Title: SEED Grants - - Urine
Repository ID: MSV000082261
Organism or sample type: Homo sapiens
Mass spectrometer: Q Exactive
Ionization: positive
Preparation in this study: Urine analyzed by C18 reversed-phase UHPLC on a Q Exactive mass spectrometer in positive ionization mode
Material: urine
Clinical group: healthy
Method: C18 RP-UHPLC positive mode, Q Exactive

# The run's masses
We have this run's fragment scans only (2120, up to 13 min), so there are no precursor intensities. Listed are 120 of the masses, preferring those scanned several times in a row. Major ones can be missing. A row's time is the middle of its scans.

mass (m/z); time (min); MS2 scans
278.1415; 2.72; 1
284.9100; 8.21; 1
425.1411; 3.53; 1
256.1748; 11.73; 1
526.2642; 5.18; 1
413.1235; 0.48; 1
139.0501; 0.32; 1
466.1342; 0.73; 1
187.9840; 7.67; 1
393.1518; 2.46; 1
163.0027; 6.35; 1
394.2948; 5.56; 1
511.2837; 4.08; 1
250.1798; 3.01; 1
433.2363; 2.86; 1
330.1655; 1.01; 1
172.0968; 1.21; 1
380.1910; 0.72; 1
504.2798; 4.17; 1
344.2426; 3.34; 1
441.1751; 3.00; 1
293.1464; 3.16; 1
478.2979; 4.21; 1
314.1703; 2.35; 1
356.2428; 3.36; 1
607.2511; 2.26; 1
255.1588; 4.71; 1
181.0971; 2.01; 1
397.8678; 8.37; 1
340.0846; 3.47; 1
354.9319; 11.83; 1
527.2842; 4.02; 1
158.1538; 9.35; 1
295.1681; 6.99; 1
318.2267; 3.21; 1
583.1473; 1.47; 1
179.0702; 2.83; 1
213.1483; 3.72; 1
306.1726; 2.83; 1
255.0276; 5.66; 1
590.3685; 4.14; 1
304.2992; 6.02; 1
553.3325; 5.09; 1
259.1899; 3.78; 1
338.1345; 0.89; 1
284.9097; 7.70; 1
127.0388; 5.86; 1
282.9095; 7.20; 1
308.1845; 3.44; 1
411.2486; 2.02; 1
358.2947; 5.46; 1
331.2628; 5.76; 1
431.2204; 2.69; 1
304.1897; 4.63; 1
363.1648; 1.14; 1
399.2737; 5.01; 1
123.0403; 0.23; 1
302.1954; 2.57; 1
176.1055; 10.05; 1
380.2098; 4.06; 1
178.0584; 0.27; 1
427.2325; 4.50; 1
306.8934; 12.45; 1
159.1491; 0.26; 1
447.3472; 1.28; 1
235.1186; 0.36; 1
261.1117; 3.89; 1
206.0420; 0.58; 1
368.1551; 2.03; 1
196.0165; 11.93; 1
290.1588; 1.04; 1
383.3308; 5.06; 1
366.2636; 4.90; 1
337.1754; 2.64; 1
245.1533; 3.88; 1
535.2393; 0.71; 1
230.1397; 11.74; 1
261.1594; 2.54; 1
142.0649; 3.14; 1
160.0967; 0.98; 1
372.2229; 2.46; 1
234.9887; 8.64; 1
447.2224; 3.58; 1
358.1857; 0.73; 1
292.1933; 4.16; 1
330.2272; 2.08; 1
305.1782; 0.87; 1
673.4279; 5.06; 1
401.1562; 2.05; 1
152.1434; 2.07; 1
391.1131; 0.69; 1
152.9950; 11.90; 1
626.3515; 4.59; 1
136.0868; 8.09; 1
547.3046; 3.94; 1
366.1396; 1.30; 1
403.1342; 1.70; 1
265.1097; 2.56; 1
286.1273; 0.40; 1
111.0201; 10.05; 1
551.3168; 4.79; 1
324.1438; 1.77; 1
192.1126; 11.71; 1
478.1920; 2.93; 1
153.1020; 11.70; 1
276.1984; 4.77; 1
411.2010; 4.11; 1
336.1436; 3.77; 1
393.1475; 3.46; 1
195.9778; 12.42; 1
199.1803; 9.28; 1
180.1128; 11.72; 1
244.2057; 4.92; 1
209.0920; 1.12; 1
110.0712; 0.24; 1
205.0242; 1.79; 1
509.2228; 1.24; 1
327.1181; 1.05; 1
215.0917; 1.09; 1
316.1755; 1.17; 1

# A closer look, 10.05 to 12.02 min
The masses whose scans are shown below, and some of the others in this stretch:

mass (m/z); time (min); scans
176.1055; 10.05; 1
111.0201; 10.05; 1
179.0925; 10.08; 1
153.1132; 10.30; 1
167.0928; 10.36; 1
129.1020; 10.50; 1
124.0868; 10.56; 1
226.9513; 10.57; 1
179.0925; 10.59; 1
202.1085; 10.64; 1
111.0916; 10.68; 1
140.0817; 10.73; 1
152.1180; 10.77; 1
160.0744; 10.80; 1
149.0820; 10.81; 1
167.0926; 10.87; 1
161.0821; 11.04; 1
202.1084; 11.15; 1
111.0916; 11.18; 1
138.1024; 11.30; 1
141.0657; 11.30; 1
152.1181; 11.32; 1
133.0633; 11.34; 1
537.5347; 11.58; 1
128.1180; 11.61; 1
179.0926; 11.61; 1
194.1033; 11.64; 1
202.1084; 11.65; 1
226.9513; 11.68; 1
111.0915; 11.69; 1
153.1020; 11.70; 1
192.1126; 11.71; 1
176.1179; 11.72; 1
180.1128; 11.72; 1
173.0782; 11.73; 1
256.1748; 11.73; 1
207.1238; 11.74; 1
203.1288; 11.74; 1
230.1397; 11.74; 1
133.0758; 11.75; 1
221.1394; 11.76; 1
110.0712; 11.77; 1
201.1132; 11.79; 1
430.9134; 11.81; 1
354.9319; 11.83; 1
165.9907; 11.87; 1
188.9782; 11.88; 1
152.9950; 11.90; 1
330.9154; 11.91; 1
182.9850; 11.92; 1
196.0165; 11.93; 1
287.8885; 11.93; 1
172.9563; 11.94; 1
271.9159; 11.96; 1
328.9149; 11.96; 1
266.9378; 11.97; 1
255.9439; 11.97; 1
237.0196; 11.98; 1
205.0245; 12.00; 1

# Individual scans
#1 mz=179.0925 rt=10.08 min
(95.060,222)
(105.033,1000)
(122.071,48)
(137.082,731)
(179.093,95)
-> Ion formula probably C8H11N4O+. Estimated probability 0.82.

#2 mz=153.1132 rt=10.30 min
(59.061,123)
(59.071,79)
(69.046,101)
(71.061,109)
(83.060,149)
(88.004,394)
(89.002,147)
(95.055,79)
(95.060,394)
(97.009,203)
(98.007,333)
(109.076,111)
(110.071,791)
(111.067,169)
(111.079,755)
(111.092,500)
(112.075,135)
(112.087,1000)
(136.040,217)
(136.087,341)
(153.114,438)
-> Composition C7H13N4+; not identified further. Estimated probability 0.99.

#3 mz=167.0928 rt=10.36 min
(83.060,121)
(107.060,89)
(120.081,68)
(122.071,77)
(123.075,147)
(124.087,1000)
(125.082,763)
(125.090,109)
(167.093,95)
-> Mass differences fit C2H2O to 125.082, HNCO to 124.087. Ion C7H11N4O+, likely [M+H]+ of C7H10N4O; structure open. Estimated probability 0.88.
Possible structures for C7H10N4O [M+H]+ (probability): N-(2-amino-6-methylpyrimidin-4-yl)acetamide, CC(=O)Nc1cc(C)nc(N)n1, p=0.29; CC(=O)Nc1nc(C)nc(C)n1 (in silico), p=0.05; not listed, p=0.66

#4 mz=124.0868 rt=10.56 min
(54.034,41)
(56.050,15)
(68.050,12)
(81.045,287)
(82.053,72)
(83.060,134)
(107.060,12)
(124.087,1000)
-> Composition C6H10N3+; not identified further. Estimated probability 1.00.

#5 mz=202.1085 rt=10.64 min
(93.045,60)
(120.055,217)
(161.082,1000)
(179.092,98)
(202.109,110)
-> Composition C10H12N5+; not identified further. Estimated probability 0.99.

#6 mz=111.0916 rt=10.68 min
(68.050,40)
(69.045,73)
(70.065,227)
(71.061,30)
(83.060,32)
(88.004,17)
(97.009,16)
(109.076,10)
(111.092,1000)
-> Composition C6H11N2+; not identified further. Estimated probability 1.00.

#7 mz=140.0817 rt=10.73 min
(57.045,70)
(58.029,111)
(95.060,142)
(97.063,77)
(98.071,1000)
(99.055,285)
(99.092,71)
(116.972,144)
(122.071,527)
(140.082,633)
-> Ion C6H10N3O+, likely [M+H]+ of C6H9N3O; structure open. Estimated probability 0.98. Class: Organonitrogen compounds.

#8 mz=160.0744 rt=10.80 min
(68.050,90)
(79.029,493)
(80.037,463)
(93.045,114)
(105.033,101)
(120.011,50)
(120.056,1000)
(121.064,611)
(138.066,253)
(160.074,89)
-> Low-mass fragments fit 120.056 C6H6N3+, 93.045 C5H5N2+, 68.050 C4H6N+.

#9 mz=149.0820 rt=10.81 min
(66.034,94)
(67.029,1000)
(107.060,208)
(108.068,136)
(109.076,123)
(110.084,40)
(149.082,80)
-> Composition C7H9N4+; not identified further. Estimated probability 1.00.

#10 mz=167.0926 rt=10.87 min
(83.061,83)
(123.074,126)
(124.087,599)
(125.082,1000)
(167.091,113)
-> Composition C7H11N4O+; not identified further. Estimated probability 0.97.

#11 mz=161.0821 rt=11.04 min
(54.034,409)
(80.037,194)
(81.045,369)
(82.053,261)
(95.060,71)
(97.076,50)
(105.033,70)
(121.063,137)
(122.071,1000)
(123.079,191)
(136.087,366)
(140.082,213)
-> Composition C8H9N4+; not identified further. Estimated probability 0.99.

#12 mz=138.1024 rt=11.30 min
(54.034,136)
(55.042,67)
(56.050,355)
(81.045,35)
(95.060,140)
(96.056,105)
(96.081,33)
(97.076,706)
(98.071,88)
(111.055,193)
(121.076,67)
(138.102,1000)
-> Composition C7H12N3+; not identified further. Estimated probability 1.00.

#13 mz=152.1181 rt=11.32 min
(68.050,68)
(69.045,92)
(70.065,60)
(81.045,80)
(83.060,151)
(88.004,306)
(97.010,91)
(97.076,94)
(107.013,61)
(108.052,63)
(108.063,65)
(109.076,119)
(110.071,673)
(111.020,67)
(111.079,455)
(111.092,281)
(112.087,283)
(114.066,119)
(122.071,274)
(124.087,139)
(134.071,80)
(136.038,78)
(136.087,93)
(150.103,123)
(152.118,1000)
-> Composition C8H14N3+; not identified further. Estimated probability 0.99.

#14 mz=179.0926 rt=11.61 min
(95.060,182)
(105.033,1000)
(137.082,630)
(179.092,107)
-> Ion formula probably C8H11N4O+. Estimated probability 0.82.

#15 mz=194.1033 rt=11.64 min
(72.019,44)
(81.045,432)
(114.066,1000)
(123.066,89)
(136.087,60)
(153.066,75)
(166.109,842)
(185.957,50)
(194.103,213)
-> Composition C8H12N5O+; not identified further. Estimated probability 0.96.

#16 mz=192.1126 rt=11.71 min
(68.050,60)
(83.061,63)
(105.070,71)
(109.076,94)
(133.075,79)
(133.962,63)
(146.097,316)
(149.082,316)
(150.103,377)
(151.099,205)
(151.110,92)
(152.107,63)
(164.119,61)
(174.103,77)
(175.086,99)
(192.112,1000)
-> Composition C10H14N3O+; not identified further. Estimated probability 0.93.

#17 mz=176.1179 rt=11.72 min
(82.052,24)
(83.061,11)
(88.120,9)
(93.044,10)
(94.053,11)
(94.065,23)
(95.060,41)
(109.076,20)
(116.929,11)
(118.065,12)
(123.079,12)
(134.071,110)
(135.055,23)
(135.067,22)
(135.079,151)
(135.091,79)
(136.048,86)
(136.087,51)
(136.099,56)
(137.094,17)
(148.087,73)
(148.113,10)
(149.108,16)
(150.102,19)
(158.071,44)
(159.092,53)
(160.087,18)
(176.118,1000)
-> Composition C10H14N3+; not identified further. Estimated probability 0.98.

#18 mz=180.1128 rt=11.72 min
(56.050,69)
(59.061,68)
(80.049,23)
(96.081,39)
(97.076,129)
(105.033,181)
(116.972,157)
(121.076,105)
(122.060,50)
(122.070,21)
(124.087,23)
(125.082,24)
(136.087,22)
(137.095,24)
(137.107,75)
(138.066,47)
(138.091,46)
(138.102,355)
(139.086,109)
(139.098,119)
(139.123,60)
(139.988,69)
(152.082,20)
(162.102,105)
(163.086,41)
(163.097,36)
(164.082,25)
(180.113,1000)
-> Composition C9H14N3O+; not identified further. Estimated probability 0.93.

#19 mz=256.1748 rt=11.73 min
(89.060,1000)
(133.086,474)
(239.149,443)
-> [M+NH4]+ of C10H22O6: pentaethylene glycol, OCCOCCOCCOCCOCCO. Estimated probability 0.91. Class: Organooxygen compounds.
Possible structures for C10H22O6 [M+NH4]+ (probability): pentaethylene glycol, OCCOCCOCCOCCOCCO, p=0.91; not listed, p=0.09

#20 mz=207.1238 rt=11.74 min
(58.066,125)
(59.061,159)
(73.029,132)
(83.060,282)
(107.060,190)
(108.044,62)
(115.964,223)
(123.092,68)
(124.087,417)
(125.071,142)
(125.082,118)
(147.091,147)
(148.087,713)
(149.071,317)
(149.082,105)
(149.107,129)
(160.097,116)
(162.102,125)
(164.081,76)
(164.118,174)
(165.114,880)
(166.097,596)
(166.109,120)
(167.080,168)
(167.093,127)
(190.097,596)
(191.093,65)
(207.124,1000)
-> Composition C10H15N4O+; not identified further. Estimated probability 0.99.

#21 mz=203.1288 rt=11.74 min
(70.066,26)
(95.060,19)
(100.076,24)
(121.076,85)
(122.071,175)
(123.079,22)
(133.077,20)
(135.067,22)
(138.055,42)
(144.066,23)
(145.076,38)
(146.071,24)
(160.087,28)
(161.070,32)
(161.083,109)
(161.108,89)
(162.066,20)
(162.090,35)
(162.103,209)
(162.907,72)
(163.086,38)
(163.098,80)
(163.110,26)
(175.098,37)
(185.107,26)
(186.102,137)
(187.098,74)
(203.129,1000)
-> Composition C11H15N4+; not identified further. Estimated probability 0.96.

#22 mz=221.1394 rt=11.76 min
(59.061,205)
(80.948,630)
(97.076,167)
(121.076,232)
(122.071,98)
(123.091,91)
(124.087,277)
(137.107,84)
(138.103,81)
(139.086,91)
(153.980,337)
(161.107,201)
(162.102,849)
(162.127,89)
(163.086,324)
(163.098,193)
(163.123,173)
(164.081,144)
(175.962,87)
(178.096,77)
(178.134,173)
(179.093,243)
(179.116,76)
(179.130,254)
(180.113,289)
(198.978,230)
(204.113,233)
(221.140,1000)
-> Composition C11H17N4O+; not identified further. Another ion of the same compound would help confirm this. Estimated probability 0.97.

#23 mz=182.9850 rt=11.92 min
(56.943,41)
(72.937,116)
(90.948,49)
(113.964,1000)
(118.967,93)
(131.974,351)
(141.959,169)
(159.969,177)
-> Reads as inorganic or metal-containing ion. Estimated probability 0.80.

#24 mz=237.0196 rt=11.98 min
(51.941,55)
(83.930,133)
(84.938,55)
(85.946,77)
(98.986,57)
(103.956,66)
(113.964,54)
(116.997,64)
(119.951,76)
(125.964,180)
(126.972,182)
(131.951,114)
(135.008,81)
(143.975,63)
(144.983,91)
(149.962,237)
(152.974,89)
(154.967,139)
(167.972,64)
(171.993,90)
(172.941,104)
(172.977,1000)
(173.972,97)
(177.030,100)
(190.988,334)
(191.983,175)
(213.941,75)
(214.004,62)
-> Reads as inorganic or metal-containing ion. Estimated probability 0.80.

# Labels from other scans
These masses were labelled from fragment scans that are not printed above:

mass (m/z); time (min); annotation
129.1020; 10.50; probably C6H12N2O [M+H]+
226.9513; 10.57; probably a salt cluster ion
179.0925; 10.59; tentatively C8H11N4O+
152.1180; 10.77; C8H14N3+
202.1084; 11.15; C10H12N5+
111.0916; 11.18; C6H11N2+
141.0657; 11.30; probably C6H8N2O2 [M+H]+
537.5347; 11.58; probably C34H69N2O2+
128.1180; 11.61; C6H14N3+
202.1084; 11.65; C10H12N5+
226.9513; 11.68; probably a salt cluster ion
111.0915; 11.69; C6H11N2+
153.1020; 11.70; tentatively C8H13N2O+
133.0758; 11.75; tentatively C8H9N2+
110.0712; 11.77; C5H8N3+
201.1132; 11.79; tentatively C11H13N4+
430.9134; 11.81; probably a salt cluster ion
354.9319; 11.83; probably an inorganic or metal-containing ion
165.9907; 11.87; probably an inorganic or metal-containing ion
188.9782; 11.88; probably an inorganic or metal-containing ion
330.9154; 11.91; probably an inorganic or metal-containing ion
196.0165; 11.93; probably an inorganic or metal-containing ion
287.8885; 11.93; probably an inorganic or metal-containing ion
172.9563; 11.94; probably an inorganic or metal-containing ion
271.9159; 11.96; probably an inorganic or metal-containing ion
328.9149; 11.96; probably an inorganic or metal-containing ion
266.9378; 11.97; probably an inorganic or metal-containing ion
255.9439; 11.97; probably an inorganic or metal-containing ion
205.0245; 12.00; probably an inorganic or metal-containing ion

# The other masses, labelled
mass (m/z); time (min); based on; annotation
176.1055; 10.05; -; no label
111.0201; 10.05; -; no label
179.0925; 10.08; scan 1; tentatively C8H11N4O+
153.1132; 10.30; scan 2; C7H13N4+
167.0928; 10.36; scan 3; probably C7H10N4O [M+H]+
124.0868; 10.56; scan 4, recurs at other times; C6H10N3+ (perhaps background, or a peak's tail)
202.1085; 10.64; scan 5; C10H12N5+
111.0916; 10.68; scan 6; C6H11N2+
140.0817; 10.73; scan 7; probably C6H9N3O [M+H]+
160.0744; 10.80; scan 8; no label
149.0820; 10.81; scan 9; C7H9N4+
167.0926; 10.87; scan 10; C7H11N4O+
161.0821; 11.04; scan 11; C8H9N4+
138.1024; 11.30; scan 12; C7H12N3+
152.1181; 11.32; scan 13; C8H14N3+
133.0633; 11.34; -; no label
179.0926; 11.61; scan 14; tentatively C8H11N4O+
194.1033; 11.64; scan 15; C8H12N5O+
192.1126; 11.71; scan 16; C10H14N3O+
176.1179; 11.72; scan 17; C10H14N3+
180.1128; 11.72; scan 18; C9H14N3O+
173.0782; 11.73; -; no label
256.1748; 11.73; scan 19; pentaethylene glycol, C10H22O6 [M+NH4]+, usually a lab contaminant
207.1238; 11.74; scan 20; C10H15N4O+
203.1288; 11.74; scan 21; C11H15N4+
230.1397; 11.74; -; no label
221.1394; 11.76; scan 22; probably C11H17N4O+
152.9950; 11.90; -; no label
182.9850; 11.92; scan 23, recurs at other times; probably an inorganic or metal-containing ion (perhaps background, or a peak's tail)
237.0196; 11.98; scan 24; probably an inorganic or metal-containing ion